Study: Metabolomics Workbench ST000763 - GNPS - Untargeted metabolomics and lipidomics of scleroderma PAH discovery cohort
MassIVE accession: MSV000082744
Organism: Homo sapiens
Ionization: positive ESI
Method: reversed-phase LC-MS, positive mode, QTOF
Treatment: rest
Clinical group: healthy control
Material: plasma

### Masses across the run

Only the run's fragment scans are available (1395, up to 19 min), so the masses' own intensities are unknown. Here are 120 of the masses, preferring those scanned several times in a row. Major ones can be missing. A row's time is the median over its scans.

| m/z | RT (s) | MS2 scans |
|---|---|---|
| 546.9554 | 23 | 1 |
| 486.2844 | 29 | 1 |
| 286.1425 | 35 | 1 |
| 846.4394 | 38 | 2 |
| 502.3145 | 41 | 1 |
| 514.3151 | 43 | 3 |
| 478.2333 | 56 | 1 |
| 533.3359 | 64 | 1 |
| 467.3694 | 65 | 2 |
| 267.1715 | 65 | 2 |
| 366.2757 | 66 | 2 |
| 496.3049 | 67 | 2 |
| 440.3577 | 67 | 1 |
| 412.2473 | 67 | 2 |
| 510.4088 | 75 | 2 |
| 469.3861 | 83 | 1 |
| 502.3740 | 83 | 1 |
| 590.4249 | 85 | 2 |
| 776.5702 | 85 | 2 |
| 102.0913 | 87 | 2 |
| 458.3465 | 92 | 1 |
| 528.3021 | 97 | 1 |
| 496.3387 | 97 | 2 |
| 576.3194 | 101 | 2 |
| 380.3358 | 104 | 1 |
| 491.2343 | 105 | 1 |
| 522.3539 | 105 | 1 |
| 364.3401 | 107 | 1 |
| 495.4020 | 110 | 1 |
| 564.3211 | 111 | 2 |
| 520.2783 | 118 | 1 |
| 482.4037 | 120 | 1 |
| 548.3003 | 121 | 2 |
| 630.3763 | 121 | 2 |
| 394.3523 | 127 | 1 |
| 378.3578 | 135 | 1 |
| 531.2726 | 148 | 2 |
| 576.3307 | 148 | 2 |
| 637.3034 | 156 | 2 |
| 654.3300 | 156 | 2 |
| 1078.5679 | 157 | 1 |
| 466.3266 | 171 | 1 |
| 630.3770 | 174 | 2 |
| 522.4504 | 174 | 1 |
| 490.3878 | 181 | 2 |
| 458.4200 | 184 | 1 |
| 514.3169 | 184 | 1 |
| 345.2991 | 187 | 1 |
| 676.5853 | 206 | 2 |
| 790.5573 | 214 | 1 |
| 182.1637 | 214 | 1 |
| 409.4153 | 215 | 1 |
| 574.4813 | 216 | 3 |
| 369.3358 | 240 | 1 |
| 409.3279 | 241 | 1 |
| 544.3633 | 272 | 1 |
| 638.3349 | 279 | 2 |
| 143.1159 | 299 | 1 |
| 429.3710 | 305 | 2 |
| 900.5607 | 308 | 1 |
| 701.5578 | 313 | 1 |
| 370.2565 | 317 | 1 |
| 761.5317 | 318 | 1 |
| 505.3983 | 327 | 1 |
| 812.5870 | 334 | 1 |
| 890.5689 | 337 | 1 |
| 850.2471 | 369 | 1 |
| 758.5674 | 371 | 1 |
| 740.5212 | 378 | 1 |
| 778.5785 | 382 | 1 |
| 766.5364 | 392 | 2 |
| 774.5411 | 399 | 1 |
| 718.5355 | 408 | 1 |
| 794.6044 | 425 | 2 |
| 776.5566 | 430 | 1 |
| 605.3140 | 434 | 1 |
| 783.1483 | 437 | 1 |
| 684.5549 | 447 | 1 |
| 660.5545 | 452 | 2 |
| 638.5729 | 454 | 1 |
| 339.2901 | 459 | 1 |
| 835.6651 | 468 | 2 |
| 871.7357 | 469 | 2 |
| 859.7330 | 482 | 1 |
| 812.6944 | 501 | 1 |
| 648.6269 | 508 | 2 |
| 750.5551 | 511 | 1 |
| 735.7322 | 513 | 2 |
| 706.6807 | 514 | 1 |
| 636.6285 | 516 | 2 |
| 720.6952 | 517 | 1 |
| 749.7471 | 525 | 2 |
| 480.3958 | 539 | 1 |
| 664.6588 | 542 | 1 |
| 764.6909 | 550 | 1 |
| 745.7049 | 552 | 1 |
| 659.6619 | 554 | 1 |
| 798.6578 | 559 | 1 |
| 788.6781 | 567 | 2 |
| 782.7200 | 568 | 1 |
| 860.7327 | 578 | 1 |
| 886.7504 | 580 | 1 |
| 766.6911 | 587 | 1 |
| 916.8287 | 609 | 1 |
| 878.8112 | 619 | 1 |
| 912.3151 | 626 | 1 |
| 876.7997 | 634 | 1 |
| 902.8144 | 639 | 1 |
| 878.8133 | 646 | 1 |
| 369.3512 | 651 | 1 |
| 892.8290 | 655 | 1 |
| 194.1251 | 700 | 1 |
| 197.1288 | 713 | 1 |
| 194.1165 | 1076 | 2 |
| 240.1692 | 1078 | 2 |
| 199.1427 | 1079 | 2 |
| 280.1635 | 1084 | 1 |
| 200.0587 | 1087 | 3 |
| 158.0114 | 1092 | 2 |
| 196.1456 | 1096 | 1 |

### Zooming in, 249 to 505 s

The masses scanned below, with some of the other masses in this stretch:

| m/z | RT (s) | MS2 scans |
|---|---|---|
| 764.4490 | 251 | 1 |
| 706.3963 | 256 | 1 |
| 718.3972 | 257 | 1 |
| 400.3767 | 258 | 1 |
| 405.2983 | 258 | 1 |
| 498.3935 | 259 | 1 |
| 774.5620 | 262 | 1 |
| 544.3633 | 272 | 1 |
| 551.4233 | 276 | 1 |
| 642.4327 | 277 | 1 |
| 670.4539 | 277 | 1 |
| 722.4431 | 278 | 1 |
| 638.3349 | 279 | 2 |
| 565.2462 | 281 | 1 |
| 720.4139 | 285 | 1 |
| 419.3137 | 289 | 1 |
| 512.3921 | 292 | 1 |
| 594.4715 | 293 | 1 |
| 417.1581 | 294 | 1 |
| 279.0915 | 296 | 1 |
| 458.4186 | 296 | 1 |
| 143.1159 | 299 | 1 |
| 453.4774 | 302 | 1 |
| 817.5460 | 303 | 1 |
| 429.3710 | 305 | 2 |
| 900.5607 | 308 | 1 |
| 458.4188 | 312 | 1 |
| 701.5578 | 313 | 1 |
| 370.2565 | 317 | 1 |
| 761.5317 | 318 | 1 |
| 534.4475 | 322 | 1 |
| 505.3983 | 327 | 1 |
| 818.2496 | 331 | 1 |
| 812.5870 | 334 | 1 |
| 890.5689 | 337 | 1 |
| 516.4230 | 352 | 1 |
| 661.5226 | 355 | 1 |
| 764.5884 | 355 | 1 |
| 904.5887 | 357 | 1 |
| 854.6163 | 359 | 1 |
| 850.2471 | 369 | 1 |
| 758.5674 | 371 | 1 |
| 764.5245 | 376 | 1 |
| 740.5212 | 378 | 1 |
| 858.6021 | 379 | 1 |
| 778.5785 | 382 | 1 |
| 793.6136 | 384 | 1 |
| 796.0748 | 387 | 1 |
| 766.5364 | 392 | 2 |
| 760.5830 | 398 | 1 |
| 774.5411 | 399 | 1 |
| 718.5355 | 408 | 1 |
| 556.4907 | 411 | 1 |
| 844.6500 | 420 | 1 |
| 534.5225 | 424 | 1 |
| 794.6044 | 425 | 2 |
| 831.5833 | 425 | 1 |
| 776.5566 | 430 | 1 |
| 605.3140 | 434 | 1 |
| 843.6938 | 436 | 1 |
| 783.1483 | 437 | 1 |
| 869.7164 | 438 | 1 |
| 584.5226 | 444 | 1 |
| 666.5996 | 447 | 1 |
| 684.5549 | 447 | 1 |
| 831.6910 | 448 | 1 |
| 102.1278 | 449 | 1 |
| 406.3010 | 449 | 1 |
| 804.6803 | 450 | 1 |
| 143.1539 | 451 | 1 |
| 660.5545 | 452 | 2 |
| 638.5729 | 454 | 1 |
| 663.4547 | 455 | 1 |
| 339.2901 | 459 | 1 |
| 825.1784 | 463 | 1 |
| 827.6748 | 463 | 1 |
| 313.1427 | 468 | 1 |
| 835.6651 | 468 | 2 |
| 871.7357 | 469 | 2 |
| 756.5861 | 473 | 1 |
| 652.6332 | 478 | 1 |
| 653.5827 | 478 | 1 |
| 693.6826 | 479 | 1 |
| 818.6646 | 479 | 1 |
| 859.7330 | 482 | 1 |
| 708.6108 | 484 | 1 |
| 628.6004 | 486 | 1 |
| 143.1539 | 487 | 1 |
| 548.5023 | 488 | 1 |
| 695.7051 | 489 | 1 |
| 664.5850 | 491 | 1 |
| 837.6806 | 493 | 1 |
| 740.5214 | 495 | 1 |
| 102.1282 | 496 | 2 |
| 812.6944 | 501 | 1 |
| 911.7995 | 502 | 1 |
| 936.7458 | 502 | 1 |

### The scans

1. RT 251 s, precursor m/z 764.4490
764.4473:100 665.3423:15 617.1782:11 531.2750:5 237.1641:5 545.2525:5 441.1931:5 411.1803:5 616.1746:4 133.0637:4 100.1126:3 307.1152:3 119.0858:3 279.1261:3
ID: Fragments with one fitting formula: 119.0858 C9H11+, 100.1126 C6H14N+.

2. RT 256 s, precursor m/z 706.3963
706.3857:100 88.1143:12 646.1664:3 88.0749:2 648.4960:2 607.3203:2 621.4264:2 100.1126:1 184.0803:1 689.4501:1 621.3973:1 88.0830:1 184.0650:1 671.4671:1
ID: Fragments with one fitting formula: 100.1126 C6H14N+, 88.0749 C4H10NO+.

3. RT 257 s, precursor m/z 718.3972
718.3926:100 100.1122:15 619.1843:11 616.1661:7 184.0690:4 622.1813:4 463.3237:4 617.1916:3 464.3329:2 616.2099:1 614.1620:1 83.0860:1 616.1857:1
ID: Fragments with one fitting formula: 100.1122 C6H14N+, 83.0860 C6H11+.

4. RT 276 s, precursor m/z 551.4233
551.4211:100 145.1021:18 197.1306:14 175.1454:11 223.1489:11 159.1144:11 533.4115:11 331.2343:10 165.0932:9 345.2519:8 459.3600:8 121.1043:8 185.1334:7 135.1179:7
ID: Best ion formula, uncertain: C40H55O+.

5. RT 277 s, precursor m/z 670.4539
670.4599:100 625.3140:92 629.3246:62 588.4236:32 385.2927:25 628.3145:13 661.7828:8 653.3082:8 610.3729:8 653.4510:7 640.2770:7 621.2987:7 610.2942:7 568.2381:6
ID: Best ion formula, uncertain: C35H70KNO6P+. Another ion of the same compound would help confirm this.

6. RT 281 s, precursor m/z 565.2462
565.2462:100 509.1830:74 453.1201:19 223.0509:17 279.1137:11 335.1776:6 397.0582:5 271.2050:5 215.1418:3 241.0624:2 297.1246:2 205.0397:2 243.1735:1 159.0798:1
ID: Best ion formula, uncertain: C29H43O7P2+. Confidence 0.58.
Peaks:
565.2462 = C29H43O7P2+ (precursor)
509.1830 = C25H35O7P2+
453.1201 = C21H27O7P2+
397.0582 = C17H19O7P2+
271.2050 = C19H27O+

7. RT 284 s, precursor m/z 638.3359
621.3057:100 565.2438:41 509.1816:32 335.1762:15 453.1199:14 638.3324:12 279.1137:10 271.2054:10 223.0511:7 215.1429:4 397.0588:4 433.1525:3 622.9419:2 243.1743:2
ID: Best ion formula, uncertain: C33H54NO7P2+. Another ion of the same compound would help confirm this.

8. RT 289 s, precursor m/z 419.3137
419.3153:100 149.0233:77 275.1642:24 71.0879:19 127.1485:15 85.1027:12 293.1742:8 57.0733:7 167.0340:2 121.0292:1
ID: Likely Diisononyl phthalate, CC(C)CCCCCCOC(=O)c1ccccc1C(=O)OCCCCCCC(C)C or a close isomer (C26H42O4, [M+H]+). Confidence 0.76. Class: Benzene and substituted derivatives.
Peaks:
419.3153 = C26H43O4+ (precursor)
293.1742 = C17H25O4+
275.1642 = C17H23O3+
149.0233 = C8H5O3+
127.1485 = C9H19+

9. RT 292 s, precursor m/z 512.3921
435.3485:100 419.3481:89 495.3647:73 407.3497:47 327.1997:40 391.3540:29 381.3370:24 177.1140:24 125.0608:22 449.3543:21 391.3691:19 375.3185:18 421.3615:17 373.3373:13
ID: Composition C29H54NO6+; not identified further. A better scan would help confirm this.

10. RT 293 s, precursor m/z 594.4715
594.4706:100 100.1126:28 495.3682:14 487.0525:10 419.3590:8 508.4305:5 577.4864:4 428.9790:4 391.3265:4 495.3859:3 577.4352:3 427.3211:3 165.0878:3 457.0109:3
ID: Fragments with one fitting formula: 100.1126 C6H14N+.

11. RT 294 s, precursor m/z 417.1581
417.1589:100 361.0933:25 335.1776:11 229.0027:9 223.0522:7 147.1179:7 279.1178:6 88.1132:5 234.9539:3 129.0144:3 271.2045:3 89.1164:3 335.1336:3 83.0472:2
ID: Best ion formula, uncertain: C19H31O6P2+. A better scan would help confirm this.

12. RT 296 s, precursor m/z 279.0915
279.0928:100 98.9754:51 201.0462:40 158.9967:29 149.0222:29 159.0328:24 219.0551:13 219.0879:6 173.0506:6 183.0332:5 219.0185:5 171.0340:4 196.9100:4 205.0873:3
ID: Reads as metal adduct ion. Confidence 0.56.

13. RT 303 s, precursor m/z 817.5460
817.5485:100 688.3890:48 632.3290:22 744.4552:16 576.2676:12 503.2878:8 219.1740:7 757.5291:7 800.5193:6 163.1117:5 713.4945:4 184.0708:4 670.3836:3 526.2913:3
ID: Best ion formula, uncertain: C48H73N4O7+. A better scan would help confirm this.

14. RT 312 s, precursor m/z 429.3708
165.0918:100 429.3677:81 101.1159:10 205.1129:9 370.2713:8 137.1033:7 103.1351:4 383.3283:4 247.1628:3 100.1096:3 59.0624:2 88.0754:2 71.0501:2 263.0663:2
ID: Ranked ion formulas (unconfirmed): C29H49O2+ 0.33.

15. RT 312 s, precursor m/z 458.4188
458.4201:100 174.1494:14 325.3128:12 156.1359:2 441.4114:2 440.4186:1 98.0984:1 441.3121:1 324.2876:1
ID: Best ion formula, uncertain: C27H56NO4+. A better scan would help confirm this.

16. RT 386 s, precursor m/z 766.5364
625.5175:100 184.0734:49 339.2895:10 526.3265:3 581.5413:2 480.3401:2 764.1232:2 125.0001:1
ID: Composition C43H77NO8P+; not identified further.

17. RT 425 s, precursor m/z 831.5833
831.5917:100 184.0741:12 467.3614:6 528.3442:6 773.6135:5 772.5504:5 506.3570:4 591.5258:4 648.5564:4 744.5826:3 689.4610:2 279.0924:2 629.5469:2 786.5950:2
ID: A weak lead: PC 36:4;O2, C44H80NO10P, [M+NH4]+. Confidence 0.59.
Peaks:
831.5917 = C44H84N2O10P+ (precursor)
772.5504 = C42H79NO9P+
689.4610 = C36H68NO9P+•
648.5564 = C40H74NO5+
528.3442 = C28H51NO6P+
467.3614 = C23H52N2O5P+
184.0741 = C5H15NO4P+

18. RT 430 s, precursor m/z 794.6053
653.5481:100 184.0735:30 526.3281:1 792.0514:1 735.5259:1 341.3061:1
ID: C46H85NO7P+; most likely C46H84NO7P as [M+H]+. No structure assigned. Confidence 0.84. Class: Glycerophospholipids.
Peaks:
184.0735 = C5H15NO4P+

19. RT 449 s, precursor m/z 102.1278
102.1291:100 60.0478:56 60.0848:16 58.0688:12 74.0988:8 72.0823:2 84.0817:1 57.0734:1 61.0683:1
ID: Best ion formula, uncertain: C6H16N+.

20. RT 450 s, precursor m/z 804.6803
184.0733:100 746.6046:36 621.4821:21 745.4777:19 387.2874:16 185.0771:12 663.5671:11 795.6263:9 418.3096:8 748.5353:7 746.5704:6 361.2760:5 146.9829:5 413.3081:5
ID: C46H95NO7P+; most likely C46H94NO7P as [M+H]+. No structure assigned. Confidence 0.75. Class: Glycerophospholipids.
Peaks:
746.6046 = C42H85NO7P+
663.5671 = C38H80O6P+
621.4821 = C34H70O7P+
387.2874 = C25H39O3+
184.0733 = C5H15NO4P+

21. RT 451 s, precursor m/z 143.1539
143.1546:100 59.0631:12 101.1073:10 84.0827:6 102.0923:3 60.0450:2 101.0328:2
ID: Best ion formula, uncertain: C8H19N2+. Another ion of the same compound would help confirm this.

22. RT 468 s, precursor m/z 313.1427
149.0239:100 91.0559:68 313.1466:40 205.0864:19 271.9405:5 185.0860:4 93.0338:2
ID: Likely Benzyl butyl phthalate, CCCCOC(=O)c1ccccc1C(=O)OCc1ccccc1 or a close isomer (C19H20O4, [M+H]+). Confidence 0.81. Class: Benzene and substituted derivatives.
Possible structures for C19H20O4 [M+H]+ (probability):
0.45 Benzyl butyl phthalate, CCCCOC(=O)c1ccccc1C(=O)OCc1ccccc1
0.55 none of these
Peaks:
313.1466 = C19H21O4+ (precursor)
205.0864 = C12H13O3+
149.0239 = C8H5O3+

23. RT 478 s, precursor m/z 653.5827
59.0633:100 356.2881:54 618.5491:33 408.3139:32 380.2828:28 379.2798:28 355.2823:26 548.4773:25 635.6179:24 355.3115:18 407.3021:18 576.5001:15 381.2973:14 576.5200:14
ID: Best ion formula, uncertain: C39H77N2O5+. A better scan would help confirm this.

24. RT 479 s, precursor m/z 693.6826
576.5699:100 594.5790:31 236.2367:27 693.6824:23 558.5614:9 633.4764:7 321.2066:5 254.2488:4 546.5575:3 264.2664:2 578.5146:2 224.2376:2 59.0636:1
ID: Ranked ion formulas (unconfirmed): C44H89N2O3+ 0.26.

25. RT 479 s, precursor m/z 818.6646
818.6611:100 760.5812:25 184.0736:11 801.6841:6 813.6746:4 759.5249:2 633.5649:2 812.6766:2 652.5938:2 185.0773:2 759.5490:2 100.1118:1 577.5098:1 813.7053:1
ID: A weak lead: PC 38:0, C46H92NO8P, [M+H]+. Confidence 0.63.
Peaks:
818.6611 = C46H93NO8P+ (precursor)
760.5812 = C42H83NO8P+
184.0736 = C5H15NO4P+
100.1118 = C6H14N+

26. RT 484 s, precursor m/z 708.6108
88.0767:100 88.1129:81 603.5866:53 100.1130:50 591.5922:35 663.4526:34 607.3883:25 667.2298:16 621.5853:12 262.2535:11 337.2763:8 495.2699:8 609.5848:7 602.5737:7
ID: Best ion formula, uncertain: C43H82NO6+. The call may need more than this one scan. Confidence 0.63.
Peaks:
602.5737 = C36H76NO5+
262.2535 = C18H32N+

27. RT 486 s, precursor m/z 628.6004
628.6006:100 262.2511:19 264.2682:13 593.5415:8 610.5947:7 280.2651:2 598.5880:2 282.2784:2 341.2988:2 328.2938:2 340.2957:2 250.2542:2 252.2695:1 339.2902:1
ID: Composition C42H78NO2+; not identified further.

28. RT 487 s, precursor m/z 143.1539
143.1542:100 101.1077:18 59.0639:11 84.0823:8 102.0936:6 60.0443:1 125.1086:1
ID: C8H19N2+; most likely C8H18N2 as [M+H]+. No structure assigned.

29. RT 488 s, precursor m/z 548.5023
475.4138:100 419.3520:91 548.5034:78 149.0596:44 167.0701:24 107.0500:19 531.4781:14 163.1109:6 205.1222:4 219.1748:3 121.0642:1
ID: Likely Irganox 1076, CCCCCCCCCCCCCCCCCCOC(=O)CCc1cc(C(C)(C)C)c(O)c(C(C)(C)C)c1 or a close isomer (C35H62O3, [M+NH4]+). Confidence 0.87. Class: Fatty Acyls.
Possible structures for C35H62O3 [M+NH4]+ (probability):
0.39 Irganox 1076, CCCCCCCCCCCCCCCCCCOC(=O)CCc1cc(C(C)(C)C)c(O)c(C(C)(C)C)c1
0.03 octadecyl 3-(2,3-ditert-butyl-4-hydroxyphenyl)propanoate, CCCCCCCCCCCCCCCCCCOC(=O)CCc1ccc(O)c(C(C)(C)C)c1C(C)(C)C
0.58 none of these
Peaks:
548.5034 = C35H66NO3+ (precursor)
531.4781 = C35H63O3+
475.4138 = C31H55O3+
419.3520 = C27H47O3+
167.0701 = C9H11O3+
163.1109 = C11H15O+
149.0596 = C9H9O2+
107.0500 = C7H7O+

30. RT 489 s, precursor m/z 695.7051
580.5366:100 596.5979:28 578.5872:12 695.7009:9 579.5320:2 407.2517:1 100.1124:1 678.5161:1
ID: Reads as inorganic or metal-containing ion. Confidence 0.80.

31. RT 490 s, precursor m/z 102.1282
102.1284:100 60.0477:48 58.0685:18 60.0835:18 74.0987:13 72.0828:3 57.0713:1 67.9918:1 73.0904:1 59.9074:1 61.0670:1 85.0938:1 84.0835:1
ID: Best ion formula, uncertain: C6H16N+.

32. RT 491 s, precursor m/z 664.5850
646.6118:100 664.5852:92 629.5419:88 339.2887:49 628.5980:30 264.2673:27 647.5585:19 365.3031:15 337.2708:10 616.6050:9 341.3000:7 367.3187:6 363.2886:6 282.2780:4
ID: Composition C41H78NO5+; not identified further.

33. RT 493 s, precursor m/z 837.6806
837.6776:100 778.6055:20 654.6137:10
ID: Probably SM 42:1;O2, C47H95N2O6P, as [M+Na]+. Confidence 0.86.
Peaks:
837.6776 = C47H95N2NaO6P+ (precursor)
778.6055 = C44H86NNaO6P+

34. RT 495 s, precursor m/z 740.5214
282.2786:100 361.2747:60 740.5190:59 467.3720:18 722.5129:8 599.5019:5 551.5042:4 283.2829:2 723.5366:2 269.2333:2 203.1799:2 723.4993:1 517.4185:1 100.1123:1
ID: [M+H]+ of C41H74NO8P; a weak lead is CCC=CCC=CCC=CCC=CCCCCCCC(=O)OCC(O)COP(=O)(O)OCCNC(=O)CCCCCCCCCCCCCCC or something close to it. Confidence 0.51. Class: Glycerophospholipids.
Peaks:
740.5190 = C41H75NO8P+ (precursor)
722.5129 = C41H73NO7P+
599.5019 = C39H67O4+
551.5042 = C35H67O4+
467.3720 = C28H51O5+
361.2747 = C23H37O3+
282.2786 = C18H36NO+

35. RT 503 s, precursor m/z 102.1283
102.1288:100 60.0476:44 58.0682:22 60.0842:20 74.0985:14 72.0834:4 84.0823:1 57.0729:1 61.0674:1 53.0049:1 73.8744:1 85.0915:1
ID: Best ion formula, uncertain: C6H16N+.

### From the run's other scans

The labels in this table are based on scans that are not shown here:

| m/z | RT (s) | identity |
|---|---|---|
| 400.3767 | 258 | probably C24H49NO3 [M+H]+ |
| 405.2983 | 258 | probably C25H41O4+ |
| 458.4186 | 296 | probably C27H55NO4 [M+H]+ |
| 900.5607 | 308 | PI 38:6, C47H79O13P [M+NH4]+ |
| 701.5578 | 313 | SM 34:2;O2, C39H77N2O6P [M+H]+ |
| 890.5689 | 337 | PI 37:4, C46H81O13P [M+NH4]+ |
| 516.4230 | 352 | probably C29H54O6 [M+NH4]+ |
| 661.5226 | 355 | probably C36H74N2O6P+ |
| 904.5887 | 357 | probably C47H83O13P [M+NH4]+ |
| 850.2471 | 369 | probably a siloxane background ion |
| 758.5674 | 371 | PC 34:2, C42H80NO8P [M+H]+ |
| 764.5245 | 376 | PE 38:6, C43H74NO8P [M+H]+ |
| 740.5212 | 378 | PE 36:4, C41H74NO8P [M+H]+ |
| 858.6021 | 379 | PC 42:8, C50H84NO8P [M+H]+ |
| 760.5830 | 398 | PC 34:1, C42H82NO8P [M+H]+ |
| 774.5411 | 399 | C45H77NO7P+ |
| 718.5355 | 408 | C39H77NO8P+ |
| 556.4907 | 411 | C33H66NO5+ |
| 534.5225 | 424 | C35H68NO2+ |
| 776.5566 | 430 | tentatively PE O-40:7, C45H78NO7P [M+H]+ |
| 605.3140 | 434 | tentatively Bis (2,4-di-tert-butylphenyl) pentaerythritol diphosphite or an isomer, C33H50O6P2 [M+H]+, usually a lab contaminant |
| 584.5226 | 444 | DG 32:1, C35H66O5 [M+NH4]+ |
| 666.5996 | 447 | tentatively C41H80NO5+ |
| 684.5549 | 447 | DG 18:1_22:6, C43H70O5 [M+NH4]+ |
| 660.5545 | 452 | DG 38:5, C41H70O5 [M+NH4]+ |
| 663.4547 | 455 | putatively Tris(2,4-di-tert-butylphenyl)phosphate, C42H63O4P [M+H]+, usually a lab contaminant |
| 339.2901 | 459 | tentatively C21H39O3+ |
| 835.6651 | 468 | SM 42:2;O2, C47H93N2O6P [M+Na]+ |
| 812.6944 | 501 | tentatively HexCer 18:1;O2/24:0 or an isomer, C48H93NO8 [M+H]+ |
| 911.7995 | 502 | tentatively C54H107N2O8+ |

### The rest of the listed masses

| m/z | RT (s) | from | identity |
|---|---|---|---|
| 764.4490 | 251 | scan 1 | not assigned |
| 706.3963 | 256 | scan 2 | not assigned |
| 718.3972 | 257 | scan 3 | not assigned |
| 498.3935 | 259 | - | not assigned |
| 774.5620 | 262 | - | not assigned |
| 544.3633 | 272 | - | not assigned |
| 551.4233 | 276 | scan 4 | tentatively C40H55O+ |
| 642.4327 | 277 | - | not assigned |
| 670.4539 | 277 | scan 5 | tentatively C35H70KNO6P+ |
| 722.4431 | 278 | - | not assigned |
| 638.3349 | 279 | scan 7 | tentatively C33H54NO7P2+ |
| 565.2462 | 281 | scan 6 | tentatively C29H43O7P2+ |
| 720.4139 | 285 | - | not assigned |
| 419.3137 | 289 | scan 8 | likely Diisononyl phthalate or an isomer, C26H42O4 [M+H]+, usually a lab contaminant |
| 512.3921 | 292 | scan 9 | probably C29H54NO6+ |
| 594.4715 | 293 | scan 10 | not assigned |
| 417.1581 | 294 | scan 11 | tentatively C19H31O6P2+ |
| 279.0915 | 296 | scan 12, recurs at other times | probably a metal adduct ion (perhaps background, or a peak's tail) |
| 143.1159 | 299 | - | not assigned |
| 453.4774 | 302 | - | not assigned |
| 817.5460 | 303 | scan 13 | tentatively C48H73N4O7+ |
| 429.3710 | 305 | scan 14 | not assigned |
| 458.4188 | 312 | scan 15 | tentatively C27H56NO4+ |
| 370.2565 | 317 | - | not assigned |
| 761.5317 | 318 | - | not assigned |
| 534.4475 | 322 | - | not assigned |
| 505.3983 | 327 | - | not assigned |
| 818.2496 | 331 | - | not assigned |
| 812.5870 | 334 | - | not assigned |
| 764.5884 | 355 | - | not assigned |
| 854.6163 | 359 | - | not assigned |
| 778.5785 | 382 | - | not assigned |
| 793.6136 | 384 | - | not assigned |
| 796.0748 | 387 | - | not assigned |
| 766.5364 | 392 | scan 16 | probably C43H77NO8P+ |
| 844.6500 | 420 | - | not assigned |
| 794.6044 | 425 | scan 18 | probably C46H84NO7P [M+H]+ |
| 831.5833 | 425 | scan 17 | tentatively PC 36:4;O2, C44H80NO10P [M+NH4]+ |
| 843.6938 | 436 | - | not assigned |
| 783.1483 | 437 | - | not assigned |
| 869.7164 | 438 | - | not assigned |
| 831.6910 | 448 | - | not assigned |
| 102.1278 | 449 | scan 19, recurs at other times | tentatively C6H16N+ (perhaps background, or a peak's tail) |
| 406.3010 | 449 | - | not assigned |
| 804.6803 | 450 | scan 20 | probably C46H94NO7P [M+H]+ |
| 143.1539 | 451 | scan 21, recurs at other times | tentatively C8H19N2+ (perhaps background, or a peak's tail) |
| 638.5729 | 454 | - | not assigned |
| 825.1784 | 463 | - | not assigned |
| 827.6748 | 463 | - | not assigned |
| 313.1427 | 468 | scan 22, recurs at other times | likely Benzyl butyl phthalate or an isomer, C19H20O4 [M+H]+, usually a lab contaminant (perhaps background, or a peak's tail) |
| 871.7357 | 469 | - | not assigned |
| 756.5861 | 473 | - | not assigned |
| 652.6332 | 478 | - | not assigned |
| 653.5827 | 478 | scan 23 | tentatively C39H77N2O5+ |
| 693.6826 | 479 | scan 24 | not assigned |
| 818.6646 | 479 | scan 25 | tentatively PC 38:0, C46H92NO8P [M+H]+ |
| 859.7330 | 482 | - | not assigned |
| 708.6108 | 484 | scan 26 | tentatively C43H82NO6+ |
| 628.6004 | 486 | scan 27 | probably C42H78NO2+ |
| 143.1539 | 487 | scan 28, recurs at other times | probably C8H18N2 [M+H]+ (perhaps background, or a peak's tail) |
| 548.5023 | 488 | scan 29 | likely Irganox 1076 or an isomer, C35H62O3 [M+NH4]+, usually a lab contaminant |
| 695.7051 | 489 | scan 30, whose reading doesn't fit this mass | not assigned |
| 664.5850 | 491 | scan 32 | probably C41H78NO5+ |
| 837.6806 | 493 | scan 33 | likely SM 42:1;O2, C47H95N2O6P [M+Na]+ |
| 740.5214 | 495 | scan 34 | tentatively CCC=CCC=CCC=CCC=CCCCCCCC(=O)OCC(O)COP(=O)(O)OCCNC(=O)CCCCCCCCCCCCCCC or an isomer, C41H74NO8P [M+H]+ |
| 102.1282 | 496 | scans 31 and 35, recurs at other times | tentatively C6H16N+ (perhaps background, or a peak's tail) |
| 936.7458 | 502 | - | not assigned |